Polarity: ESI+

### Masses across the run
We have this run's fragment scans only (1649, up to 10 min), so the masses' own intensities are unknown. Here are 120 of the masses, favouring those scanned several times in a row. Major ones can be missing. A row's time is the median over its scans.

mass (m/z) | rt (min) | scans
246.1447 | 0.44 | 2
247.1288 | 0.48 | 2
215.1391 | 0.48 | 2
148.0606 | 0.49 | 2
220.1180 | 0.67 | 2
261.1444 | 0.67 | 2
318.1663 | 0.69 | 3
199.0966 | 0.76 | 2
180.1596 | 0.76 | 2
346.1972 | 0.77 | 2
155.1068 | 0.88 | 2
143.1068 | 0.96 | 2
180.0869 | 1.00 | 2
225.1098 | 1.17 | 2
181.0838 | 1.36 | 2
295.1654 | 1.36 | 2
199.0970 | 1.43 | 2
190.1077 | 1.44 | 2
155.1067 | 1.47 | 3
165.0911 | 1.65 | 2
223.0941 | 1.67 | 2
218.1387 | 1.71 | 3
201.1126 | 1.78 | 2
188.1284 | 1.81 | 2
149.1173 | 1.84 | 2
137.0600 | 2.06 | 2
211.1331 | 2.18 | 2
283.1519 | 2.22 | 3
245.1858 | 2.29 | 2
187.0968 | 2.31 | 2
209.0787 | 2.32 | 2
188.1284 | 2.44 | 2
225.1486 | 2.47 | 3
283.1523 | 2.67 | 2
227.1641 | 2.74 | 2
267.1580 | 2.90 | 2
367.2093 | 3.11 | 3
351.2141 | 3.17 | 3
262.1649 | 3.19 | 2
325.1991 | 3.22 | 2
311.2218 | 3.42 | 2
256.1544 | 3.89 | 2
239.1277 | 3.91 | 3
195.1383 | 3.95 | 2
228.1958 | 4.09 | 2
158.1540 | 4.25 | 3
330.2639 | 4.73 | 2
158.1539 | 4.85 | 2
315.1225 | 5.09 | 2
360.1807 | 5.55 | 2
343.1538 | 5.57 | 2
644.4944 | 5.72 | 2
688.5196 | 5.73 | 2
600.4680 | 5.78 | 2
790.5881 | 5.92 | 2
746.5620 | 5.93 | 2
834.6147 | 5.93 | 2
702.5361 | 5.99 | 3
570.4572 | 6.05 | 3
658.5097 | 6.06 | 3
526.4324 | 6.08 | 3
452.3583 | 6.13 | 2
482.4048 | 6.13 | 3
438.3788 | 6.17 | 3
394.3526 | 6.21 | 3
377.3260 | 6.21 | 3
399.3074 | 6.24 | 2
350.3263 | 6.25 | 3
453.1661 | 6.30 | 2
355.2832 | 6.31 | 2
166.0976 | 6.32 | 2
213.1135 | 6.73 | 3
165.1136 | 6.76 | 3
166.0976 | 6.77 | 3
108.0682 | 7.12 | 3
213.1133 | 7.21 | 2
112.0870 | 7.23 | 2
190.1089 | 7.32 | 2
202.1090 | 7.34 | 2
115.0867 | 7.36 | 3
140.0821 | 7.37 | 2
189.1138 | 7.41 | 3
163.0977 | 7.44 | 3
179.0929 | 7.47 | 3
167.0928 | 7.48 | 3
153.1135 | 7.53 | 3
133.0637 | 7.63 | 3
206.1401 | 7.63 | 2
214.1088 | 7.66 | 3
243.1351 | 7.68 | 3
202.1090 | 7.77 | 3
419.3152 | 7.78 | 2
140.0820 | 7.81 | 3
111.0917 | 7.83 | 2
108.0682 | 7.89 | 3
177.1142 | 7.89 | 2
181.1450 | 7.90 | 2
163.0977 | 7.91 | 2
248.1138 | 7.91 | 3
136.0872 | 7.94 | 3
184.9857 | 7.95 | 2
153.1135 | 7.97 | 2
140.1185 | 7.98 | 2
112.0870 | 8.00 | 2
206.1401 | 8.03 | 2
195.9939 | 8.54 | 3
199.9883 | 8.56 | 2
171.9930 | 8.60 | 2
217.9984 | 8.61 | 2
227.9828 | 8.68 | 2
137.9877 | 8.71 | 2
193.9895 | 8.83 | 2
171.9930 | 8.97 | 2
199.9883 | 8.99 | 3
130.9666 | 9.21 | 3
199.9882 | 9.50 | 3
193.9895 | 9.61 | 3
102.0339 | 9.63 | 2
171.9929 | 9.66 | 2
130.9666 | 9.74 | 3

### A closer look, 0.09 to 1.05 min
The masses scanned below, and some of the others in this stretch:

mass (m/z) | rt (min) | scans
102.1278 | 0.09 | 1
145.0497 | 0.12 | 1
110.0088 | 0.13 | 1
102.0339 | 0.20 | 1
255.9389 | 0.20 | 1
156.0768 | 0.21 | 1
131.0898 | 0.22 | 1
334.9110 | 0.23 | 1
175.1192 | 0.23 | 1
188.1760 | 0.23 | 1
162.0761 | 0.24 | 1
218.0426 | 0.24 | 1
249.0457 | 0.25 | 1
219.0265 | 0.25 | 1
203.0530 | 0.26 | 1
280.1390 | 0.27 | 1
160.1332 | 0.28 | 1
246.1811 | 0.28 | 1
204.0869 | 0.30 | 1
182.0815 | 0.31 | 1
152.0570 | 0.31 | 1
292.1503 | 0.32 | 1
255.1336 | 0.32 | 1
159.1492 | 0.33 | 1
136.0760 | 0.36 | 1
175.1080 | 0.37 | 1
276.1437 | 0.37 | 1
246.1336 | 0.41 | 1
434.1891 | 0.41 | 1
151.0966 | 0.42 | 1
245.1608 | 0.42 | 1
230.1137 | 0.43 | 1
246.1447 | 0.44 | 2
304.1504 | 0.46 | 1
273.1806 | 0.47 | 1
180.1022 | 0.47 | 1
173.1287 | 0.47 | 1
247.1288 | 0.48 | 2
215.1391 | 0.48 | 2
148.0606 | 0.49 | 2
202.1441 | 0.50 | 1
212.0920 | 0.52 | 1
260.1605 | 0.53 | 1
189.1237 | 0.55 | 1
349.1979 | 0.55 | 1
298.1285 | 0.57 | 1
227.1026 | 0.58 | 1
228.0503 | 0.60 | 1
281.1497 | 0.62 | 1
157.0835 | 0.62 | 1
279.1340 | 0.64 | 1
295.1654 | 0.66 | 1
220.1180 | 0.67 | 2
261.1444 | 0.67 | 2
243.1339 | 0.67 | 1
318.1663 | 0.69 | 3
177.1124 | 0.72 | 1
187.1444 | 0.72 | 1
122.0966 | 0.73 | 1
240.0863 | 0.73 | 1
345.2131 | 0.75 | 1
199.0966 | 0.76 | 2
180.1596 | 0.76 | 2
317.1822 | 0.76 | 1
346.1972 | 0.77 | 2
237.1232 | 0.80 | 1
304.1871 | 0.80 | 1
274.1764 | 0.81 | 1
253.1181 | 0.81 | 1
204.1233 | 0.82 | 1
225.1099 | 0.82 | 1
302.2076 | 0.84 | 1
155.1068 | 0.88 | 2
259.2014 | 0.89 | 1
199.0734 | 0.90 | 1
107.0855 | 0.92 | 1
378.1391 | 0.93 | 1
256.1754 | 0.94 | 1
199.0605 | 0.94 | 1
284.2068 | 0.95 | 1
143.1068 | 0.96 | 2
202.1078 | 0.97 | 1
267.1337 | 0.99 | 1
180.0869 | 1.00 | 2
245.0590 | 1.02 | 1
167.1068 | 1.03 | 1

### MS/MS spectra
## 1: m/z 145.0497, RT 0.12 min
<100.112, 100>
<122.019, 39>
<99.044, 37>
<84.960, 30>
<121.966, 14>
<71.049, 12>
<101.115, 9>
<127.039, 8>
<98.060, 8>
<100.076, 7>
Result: The ion is C6H9O4+. Much of the strong signal is not assigned to this ion.

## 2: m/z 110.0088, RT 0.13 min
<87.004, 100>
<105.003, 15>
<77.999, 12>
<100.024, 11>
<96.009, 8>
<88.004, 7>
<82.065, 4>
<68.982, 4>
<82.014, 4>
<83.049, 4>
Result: Reads as magnesium adduct ion (MgC3H4NO2+). (p = 0.94)

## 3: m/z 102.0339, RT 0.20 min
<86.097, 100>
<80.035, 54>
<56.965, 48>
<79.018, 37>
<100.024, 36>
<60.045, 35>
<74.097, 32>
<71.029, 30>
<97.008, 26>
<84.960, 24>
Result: No confident formula. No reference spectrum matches.

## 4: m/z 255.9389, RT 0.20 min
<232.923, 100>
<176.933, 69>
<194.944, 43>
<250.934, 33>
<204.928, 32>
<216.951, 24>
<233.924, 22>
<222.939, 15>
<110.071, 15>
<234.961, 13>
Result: Likely inorganic or metal-containing ion. (p = 0.80)

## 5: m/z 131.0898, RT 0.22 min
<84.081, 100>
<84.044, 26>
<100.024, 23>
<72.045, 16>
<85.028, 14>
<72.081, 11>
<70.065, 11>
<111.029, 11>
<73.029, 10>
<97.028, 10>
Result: No confident formula. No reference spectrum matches.

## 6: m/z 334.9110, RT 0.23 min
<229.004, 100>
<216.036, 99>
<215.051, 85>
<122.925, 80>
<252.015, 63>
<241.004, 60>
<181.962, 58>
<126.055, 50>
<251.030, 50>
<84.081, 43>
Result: Likely inorganic or metal-containing ion. This scan alone may not settle the call. (p = 0.75)

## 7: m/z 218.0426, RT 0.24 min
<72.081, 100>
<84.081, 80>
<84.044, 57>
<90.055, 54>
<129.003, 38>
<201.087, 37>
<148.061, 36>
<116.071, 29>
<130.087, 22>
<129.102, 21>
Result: Tentative composition C6H13KNO5+. Another ion of the same compound would help confirm this. (p = 0.62).
Annotated peaks:
- 148.061 C5H10NO4+
- 116.071 C5H10NO2+
- 90.055 C3H8NO2+
- 84.081 C5H10N+
- 84.044 C4H6NO+
- 72.081 C4H10N+

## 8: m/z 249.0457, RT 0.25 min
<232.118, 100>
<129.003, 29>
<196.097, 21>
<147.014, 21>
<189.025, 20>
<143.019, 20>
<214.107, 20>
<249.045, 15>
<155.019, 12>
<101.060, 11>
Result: Mass differences fit C2H4O2 to 189.025. No confident formula. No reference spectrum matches.

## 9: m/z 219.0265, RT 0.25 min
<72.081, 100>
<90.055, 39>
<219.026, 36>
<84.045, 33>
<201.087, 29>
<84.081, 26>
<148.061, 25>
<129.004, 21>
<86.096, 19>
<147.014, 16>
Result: By mass alone: 90.055 C3H8NO2+, 84.045 C4H6NO+. Possible markers: 84.045 (glutamate or glutamine fragment). No confident formula. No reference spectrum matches.

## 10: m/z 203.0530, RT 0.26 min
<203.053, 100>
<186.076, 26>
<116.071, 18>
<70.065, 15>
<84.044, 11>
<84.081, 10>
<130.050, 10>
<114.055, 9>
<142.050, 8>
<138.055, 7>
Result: By mass alone: 138.055 C7H8NO2+, 130.050 C5H8NO3+, 84.044 C4H6NO+. Possible markers: 84.044 (glutamate or glutamine fragment). No confident formula. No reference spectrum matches.

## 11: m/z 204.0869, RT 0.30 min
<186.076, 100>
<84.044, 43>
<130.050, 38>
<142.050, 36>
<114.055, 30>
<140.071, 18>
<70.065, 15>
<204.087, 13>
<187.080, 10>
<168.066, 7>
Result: C8H14NO5+; most likely C8H13NO5 as [M+H]+. No structure assigned. (p = 0.85). Likely class: Carboxylic acids and derivatives.
Annotated peaks:
- 204.087 C8H14NO5+ precursor
- 186.076 C8H12NO4+
- 168.066 C8H10NO3+
- 142.050 C6H8NO3+
- 140.071 C7H10NO2+
- 130.050 C5H8NO3+
- 114.055 C5H8NO2+
- 84.044 C4H6NO+
- 70.065 C4H8N+

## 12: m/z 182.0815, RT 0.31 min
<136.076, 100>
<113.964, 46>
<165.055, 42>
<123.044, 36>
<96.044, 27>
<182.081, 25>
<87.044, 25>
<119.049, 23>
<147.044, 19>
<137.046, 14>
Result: Likely Tyrosine, NC(Cc1ccc(O)cc1)C(=O)O (C9H11NO3, [M+H]+). (p = 0.76).
Structure candidates for C9H11NO3 [M+H]+, most likely first:
- Tyrosine, NC(Cc1ccc(O)cc1)C(=O)O: 76%
- other: 24%
Annotated peaks:
- 182.081 C9H12NO3+ precursor
- 165.055 C9H9O3+
- 147.044 C9H7O2+
- 136.076 C8H10NO+ tyrosine immonium
- 123.044 C7H7O2+
- 119.049 C8H7O+
- 96.044 C5H6NO+
- 87.044 C4H7O2+

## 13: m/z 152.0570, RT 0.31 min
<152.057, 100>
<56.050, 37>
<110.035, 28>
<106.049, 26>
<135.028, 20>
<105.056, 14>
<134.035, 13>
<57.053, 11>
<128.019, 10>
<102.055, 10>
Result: The ion is C5H6N5O+.

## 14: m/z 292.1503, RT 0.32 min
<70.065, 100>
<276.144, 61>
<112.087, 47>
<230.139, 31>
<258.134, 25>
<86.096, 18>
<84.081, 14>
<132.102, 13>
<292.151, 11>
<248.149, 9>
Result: Tentative composition C11H22N3O6+. Another ion of the same compound would help confirm this. (p = 0.74).
Annotated peaks:
- 292.151 C11H22N3O6+ precursor
- 132.102 C6H14NO2+
- 112.087 C5H10N3+
- 86.096 C5H12N+
- 84.081 C5H10N+
- 70.065 C4H8N+

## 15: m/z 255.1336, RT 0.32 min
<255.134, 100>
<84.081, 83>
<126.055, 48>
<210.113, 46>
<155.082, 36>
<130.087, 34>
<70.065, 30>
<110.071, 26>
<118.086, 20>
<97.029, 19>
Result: C12H19N2O4+; most likely C12H18N2O4 as [M+H]+. No structure assigned. (p = 0.90). Likely class: Carboxylic acids and derivatives.
Structure candidates for C12H18N2O4 [M+H]+, most likely first:
- Pyridosine, Cc1cc(=O)c(O)cn1CCCCC(N)C(=O)O: 12%
- Furosine, NC(CCCCNCC(=O)c1ccco1)C(=O)O: 7%
- other: 81%
Annotated peaks:
- 255.134 C12H19N2O4+ precursor
- 210.113 C11H16NO3+
- 155.082 C7H11N2O2+
- 130.087 C6H12NO2+
- 126.055 C6H8NO2+
- 118.086 C5H12NO2+
- 97.029 C5H5O2+
- 84.081 C5H10N+
- 70.065 C4H8N+

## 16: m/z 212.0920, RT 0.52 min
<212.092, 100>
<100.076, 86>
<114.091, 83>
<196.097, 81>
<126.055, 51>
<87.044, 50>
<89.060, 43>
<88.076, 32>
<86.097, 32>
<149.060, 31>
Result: The ion is C10H14NO4+. (p = 0.99).
Annotated peaks:
- 212.092 C10H14NO4+ precursor
- 149.060 C9H9O2+
- 126.055 C6H8NO2+
- 114.091 C6H12NO+
- 100.076 C5H10NO+
- 89.060 C4H9O2+
- 88.076 C4H10NO+
- 87.044 C4H7O2+

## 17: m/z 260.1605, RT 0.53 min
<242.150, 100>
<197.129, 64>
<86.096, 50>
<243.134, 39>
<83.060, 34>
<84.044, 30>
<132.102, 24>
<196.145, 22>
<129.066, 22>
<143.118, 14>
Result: C11H22N3O4+; most likely C11H21N3O4 as [M+H]+. No structure assigned. (p = 1.00). Likely class: Carboxylic acids and derivatives.
Structure candidates for C11H21N3O4 [M+H]+, most likely first:
- Gln-Ile, CCC(C)C(NC(=O)C(N)CCC(N)=O)C(=O)O: 10%
- Gln-Leu, CC(C)CC(NC(=O)C(N)CCC(N)=O)C(=O)O: 6%
- other: 84%
Annotated peaks:
- 243.134 C11H19N2O4+
- 242.150 C11H20N3O3+
- 197.129 C10H17N2O2+
- 196.145 C10H18N3O+
- 143.118 C7H15N2O+
- 132.102 C6H14NO2+
- 129.066 C5H9N2O2+
- 86.096 C5H12N+
- 84.044 C4H6NO+
- 83.060 C4H7N2+

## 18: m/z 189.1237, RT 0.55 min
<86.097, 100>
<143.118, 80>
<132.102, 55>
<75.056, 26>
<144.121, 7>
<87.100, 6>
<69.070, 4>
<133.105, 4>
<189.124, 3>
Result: C8H17N2O3+; most likely C8H16N2O3 as [M+H]+. No structure assigned. (p = 0.97). Likely class: Carboxylic acids and derivatives.
Structure candidates for C8H16N2O3 [M+H]+, most likely first:
- Gly-Ile, CCC(C)C(NC(=O)CN)C(=O)O: 15%
- Gly-Leu, CC(C)CC(NC(=O)CN)C(=O)O: 12%
- other: 73%
Annotated peaks:
- 189.124 C8H17N2O3+ precursor
- 143.118 C7H15N2O+
- 132.102 C6H14NO2+
- 86.097 C5H12N+
- 75.056 C2H7N2O+
- 69.070 C5H9+

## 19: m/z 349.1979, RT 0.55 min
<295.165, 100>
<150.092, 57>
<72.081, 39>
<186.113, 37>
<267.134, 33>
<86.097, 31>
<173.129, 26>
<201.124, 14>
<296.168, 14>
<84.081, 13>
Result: C15H29N2O7+; most likely C15H28N2O7 as [M+H]+. No structure assigned. (p = 0.91). Likely class: Carboxylic acids and derivatives.
Annotated peaks:
- 295.165 C15H23N2O4+
- 267.134 C13H19N2O4+
- 201.124 C9H17N2O3+
- 186.113 C9H16NO3+
- 173.129 C8H17N2O2+
- 150.092 C9H12NO+
- 86.097 C5H12N+
- 84.081 C5H10N+
- 72.081 C4H10N+

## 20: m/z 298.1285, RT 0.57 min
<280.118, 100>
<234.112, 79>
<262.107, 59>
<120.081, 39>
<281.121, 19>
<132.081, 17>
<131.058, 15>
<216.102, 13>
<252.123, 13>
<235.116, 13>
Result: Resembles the [M+H]+ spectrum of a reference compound (O=CC(NC(Cc1ccccc1)C(=O)O)C(O)C(O)C(O)CO, m/z 328.1391); the precursor differs by -CH2O. Formula C14H19NO6, [M+H]+. Treat the relationship as a lead only.
Annotated peaks:
- 280.118 C14H18NO5+
- 262.107 C14H16NO4+
- 252.123 C13H18NO4+
- 234.112 C13H16NO3+
- 216.102 C13H14NO2+
- 132.081 C9H10N+
- 120.081 C8H10N+

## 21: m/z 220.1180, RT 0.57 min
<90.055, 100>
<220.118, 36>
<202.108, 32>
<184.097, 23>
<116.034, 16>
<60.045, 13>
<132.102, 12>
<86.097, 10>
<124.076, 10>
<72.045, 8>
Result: [M+H]+ of pantothenic acid (C9H17NO5); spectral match. CC(C)(CO)C(O)C(=O)NCCC(=O)O. (Organic oxygen compounds / Organooxygen compounds).
Annotated peaks:
- 220.118 C9H18NO5+ precursor
- 202.108 C9H16NO4+
- 184.097 C9H14NO3+
- 124.076 C7H10NO+
- 116.034 C4H6NO3+ (piece *C(=O)NCCC(=O)O)
- 90.055 C3H8NO2+
- 86.097 C5H12N+
- 72.045 C3H6NO+

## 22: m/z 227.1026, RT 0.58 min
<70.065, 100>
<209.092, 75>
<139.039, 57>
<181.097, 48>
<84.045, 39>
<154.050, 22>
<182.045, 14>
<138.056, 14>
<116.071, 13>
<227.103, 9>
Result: C10H15N2O4+; most likely C10H14N2O4 as [M+H]+. No structure assigned. (p = 0.94). Likely class: Carboxylic acids and derivatives.
Annotated peaks:
- 227.103 C10H15N2O4+ precursor
- 209.092 C10H13N2O3+
- 182.045 C8H8NO4+
- 181.097 C9H13N2O2+
- 154.050 C7H8NO3+
- 139.039 C7H7O3+
- 138.056 C7H8NO2+
- 116.071 C5H10NO2+
- 84.045 C4H6NO+
- 70.065 C4H8N+

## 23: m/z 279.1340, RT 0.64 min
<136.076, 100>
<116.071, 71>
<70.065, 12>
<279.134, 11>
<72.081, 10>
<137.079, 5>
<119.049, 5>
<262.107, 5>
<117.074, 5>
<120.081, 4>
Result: C14H18N2O4, seen as [M+H]+. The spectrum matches tyrosyl-proline, NC(Cc1ccc(O)cc1)C(=O)N1CCCC1C(=O)O (MSI level 2). Class: Carboxylic acids and derivatives.
Annotated peaks:
- 279.134 C14H19N2O4+ precursor
- 262.107 C14H16NO4+
- 136.076 C8H10NO+ tyrosine immonium
- 120.081 C8H10N+ phenylalanine immonium
- 119.049 C8H7O+
- 116.071 C5H10NO2+ (piece *N1CCCC1C(=O)O)
- 72.081 C4H10N+
- 70.065 C4H8N+ pyrrolinium (proline/pyrrolidine immonium)

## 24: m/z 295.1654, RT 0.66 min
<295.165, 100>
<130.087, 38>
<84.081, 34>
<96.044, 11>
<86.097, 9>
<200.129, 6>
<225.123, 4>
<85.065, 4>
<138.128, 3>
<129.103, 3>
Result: The ion is C15H23N2O4+. (p = 0.92). Likely class: Carboxylic acids and derivatives.
Annotated peaks:
- 295.165 C15H23N2O4+ precursor
- 225.123 C11H17N2O3+
- 200.129 C10H18NO3+
- 138.128 C9H16N+
- 130.087 C6H12NO2+
- 129.103 C6H13N2O+
- 96.044 C5H6NO+
- 86.097 C5H12N+
- 85.065 C5H9O+
- 84.081 C5H10N+

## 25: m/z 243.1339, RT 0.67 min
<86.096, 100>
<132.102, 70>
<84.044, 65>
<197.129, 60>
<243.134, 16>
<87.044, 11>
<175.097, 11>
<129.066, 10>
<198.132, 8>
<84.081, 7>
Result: The ion is C11H19N2O4+. (p = 1.00). Likely class: Carboxylic acids and derivatives.
Annotated peaks:
- 243.134 C11H19N2O4+ precursor
- 197.129 C10H17N2O2+
- 175.097 C8H15O4+
- 132.102 C6H14NO2+
- 129.066 C5H9N2O2+
- 87.044 C4H7O2+
- 86.096 C5H12N+
- 84.081 C5H10N+
- 84.044 C4H6NO+

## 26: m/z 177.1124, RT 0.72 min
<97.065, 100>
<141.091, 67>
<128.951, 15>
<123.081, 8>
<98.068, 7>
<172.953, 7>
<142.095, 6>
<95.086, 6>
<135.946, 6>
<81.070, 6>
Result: C8H17O4+; most likely C8H16O4 as [M+H]+. No structure assigned. (p = 0.95).
Structure candidates for C8H16O4 [M+H]+, most likely first:
- CC(O)C1(O)CCC(O)OC1C (in silico): 18%
- 2,3-Dihydropyrenophorolic acid, CC(O)CCC(O)CCC(=O)O: 4%
- other: 78%
Annotated peaks:
- 141.091 C8H13O2+
- 123.081 C8H11O+
- 97.065 C6H9O+
- 95.086 C7H11+
- 81.070 C6H9+

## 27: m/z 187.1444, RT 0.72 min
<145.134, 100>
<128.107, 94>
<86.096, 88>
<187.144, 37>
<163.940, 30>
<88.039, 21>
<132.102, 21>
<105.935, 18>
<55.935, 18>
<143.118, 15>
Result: Level 3: C9H18N2O2 | [M+H]+ | N-(5-acetamidopentyl)acetamide or isomer | CC(=O)NCCCCCNC(C)=O. (Organic acids and derivatives / Carboxylic acids and derivatives).
Annotated peaks:
- 187.144 C9H19N2O2+ precursor
- 145.134 C7H17N2O+
- 128.107 C7H14NO+
- 86.096 C5H12N+

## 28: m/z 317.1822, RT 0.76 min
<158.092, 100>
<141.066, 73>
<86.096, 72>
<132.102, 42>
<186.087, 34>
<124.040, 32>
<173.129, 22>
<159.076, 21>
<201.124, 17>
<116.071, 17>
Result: C13H25N4O5+; most likely C13H24N4O5 as [M+H]+. No structure assigned. (p = 0.99). Likely class: Polypeptides.
Structure candidates for C13H24N4O5 [M+H]+, most likely first:
- Asn-Ala-Ile, CCC(C)C(NC(=O)C(C)NC(=O)C(N)CC(N)=O)C(=O)O: 11%
- Asn-Ala-Leu, CC(C)CC(NC(=O)C(C)NC(=O)C(N)CC(N)=O)C(=O)O: 11%
- other: 78%
Annotated peaks:
- 201.124 C9H17N2O3+
- 186.087 C7H12N3O3+
- 173.129 C8H17N2O2+
- 159.076 C6H11N2O3+
- 158.092 C6H12N3O2+
- 141.066 C6H9N2O2+
- 132.102 C6H14NO2+
- 124.040 C6H6NO2+
- 116.071 C5H10NO2+
- 86.096 C5H12N+

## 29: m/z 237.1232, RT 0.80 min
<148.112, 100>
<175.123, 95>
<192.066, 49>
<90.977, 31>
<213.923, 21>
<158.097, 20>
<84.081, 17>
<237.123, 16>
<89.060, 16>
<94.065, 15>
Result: The ion is C12H17N2O3+. (p = 0.99).
Annotated peaks:
- 237.123 C12H17N2O3+ precursor
- 192.066 C10H10NO3+
- 175.123 C11H15N2+
- 158.097 C11H12N+
- 148.112 C10H14N+
- 94.065 C6H8N+
- 84.081 C5H10N+

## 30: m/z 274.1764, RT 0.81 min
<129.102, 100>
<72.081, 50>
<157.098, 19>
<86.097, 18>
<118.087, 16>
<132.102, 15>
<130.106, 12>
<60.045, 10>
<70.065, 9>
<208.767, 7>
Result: C12H24N3O4+; most likely C12H23N3O4 as [M+H]+. No structure assigned. (p = 0.94).
Structure candidates for C12H23N3O4 [M+H]+, most likely first:
- Gly-Val-Val, CC(C)C(NC(=O)C(NC(=O)CN)C(C)C)C(=O)O: 45%
- Val-Gly-Val, CC(C)C(N)C(=O)NCC(=O)NC(C(=O)O)C(C)C: 5%
- other: 50%
Annotated peaks:
- 157.098 C7H13N2O2+
- 132.102 C6H14NO2+
- 129.102 C6H13N2O+
- 118.087 C5H12NO2+
- 86.097 C5H12N+
- 72.081 C4H10N+
- 70.065 C4H8N+
- 60.045 C2H6NO+

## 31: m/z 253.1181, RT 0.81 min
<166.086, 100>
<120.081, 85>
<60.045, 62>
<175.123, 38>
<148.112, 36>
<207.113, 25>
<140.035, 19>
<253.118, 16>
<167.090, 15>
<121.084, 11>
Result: Formula C12H16N2O4, ion [M+H]+. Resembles Ser-phe (NC(CO)C(=O)NC(Cc1ccccc1)C(=O)O) but not peak for peak; possibly an isomer. (Organic acids and derivatives > Carboxylic acids and derivatives).
Annotated peaks:
- 253.118 C12H17N2O4+ precursor
- 207.113 C11H15N2O2+
- 166.086 C9H12NO2+
- 120.081 C8H10N+
- 60.045 C2H6NO+

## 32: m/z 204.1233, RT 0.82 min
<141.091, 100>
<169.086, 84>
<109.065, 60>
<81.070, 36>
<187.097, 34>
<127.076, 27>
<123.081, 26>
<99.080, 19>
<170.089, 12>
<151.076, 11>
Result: The ion is C9H18NO4+. (p = 1.00).
Annotated peaks:
- 187.097 C9H15O4+
- 169.086 C9H13O3+
- 151.076 C9H11O2+
- 141.091 C8H13O2+
- 127.076 C7H11O2+
- 123.081 C8H11O+
- 109.065 C7H9O+
- 99.080 C6H11O+
- 81.070 C6H9+

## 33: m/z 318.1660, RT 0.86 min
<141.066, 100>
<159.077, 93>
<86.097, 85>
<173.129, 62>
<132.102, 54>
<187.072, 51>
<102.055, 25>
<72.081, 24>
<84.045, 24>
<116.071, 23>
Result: C13H24N3O6+; most likely C13H23N3O6 as [M+H]+. No structure assigned. (p = 0.97).
Annotated peaks:
- 187.072 C7H11N2O4+
- 173.129 C8H17N2O2+
- 159.077 C6H11N2O3+
- 141.066 C6H9N2O2+
- 132.102 C6H14NO2+
- 116.071 C5H10NO2+
- 102.055 C4H8NO2+
- 86.097 C5H12N+
- 84.045 C4H6NO+
- 72.081 C4H10N+

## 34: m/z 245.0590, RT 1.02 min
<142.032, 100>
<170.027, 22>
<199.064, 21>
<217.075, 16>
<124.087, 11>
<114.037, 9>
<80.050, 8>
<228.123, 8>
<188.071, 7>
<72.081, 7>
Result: C9H13N2O4S+; most likely C9H12N2O4S as [M+H]+. No structure assigned. (p = 0.75).
Annotated peaks:
- 170.027 C7H8NO2S+
- 142.032 C6H8NOS+
- 114.037 C5H8NS+
- 80.050 C5H6N+
- 72.081 C4H10N+

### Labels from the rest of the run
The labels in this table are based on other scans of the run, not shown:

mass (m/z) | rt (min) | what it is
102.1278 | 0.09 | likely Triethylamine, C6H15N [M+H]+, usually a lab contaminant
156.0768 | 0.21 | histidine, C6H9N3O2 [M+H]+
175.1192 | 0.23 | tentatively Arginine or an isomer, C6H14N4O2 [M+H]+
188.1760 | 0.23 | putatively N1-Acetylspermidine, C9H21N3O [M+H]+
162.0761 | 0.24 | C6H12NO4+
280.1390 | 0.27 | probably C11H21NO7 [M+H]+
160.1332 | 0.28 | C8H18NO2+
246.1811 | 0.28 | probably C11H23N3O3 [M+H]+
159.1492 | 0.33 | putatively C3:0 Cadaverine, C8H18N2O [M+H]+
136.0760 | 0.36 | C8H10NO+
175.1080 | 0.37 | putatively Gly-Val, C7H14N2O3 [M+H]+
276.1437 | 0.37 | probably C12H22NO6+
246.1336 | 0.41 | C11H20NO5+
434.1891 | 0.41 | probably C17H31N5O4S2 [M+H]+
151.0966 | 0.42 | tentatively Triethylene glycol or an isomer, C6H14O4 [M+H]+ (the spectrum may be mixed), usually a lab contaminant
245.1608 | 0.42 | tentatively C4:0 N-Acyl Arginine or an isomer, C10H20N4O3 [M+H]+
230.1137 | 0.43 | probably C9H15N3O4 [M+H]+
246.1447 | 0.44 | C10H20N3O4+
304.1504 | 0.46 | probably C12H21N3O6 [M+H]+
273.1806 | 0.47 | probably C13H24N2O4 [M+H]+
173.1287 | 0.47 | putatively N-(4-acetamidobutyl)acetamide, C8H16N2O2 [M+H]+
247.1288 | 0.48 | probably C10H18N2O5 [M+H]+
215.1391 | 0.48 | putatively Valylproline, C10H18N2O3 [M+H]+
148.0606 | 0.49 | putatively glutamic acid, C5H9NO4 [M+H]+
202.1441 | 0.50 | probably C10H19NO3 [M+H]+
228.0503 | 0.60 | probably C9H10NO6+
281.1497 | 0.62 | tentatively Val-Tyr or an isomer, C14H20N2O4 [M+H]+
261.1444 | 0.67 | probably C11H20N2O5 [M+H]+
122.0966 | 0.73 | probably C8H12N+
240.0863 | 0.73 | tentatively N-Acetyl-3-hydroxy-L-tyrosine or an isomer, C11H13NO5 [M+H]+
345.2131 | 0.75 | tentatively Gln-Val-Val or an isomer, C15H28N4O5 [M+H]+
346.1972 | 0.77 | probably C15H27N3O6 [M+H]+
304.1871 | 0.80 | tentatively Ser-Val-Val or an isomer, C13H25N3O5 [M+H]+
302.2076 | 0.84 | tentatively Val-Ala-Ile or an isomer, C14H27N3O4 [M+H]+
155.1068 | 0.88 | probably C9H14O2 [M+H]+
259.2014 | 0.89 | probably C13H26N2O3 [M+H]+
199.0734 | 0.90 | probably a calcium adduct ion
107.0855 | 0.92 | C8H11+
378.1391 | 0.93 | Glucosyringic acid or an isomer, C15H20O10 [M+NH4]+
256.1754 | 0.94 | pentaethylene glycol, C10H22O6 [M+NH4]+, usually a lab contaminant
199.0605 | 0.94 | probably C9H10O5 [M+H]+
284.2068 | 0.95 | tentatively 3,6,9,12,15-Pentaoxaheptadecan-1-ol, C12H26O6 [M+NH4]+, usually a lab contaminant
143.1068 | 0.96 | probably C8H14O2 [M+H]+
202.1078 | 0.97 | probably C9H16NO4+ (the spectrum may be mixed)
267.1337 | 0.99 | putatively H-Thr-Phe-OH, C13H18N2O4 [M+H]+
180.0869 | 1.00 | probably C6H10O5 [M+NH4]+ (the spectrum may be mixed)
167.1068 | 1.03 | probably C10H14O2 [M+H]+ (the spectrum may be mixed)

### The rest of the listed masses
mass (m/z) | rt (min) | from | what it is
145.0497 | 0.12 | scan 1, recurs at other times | probably C6H9O4+ (the spectrum may be mixed) (perhaps background, or a peak's tail)
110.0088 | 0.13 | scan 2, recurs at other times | probably a magnesium adduct ion (perhaps background, or a peak's tail)
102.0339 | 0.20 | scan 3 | unassigned
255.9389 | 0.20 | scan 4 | probably an inorganic or metal-containing ion
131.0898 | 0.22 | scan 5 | unassigned
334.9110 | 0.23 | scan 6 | probably an inorganic or metal-containing ion
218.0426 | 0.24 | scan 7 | tentatively C6H13KNO5+
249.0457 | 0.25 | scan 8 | unassigned
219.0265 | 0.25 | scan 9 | unassigned
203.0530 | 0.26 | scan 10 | unassigned
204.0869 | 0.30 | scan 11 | probably C8H13NO5 [M+H]+
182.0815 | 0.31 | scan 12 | likely Tyrosine, C9H11NO3 [M+H]+
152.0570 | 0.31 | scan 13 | probably C5H6N5O+
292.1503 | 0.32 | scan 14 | tentatively C11H22N3O6+
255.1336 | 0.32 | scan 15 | probably C12H18N2O4 [M+H]+
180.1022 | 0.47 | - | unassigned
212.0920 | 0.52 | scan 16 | C10H14NO4+
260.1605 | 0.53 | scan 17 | probably C11H21N3O4 [M+H]+
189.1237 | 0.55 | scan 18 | probably C8H16N2O3 [M+H]+
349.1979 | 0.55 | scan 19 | probably C15H28N2O7 [M+H]+
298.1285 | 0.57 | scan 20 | probably C14H19NO6 [M+H]+
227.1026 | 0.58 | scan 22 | probably C10H14N2O4 [M+H]+
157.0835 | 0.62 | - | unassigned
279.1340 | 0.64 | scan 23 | putatively tyrosyl-proline, C14H18N2O4 [M+H]+
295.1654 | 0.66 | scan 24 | C15H23N2O4+
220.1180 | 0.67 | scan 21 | putatively pantothenic acid, C9H17NO5 [M+H]+
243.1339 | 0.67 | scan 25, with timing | probably [M+H-H2O]+ of the molecule that gives 261.1444 (C11H20N2O5)
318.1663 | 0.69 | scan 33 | probably C13H23N3O6 [M+H]+
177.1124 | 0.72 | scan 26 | probably C8H16O4 [M+H]+
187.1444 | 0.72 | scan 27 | tentatively N-(5-acetamidopentyl)acetamide or an isomer, C9H18N2O2 [M+H]+
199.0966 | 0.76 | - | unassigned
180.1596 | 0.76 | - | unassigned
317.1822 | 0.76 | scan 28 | probably C13H24N4O5 [M+H]+
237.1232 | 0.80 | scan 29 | C12H17N2O3+
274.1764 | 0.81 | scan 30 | probably C12H23N3O4 [M+H]+
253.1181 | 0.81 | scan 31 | tentatively Ser-phe or an isomer, C12H16N2O4 [M+H]+
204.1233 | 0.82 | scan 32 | C9H18NO4+
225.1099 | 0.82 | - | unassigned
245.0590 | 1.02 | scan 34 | probably C9H12N2O4S [M+H]+

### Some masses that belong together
- At 0.67 min, 2 masses probably come from one molecule, C11H20N2O5: 261.1444 [M+H]+ and 243.1339 [M+H-H2O]+.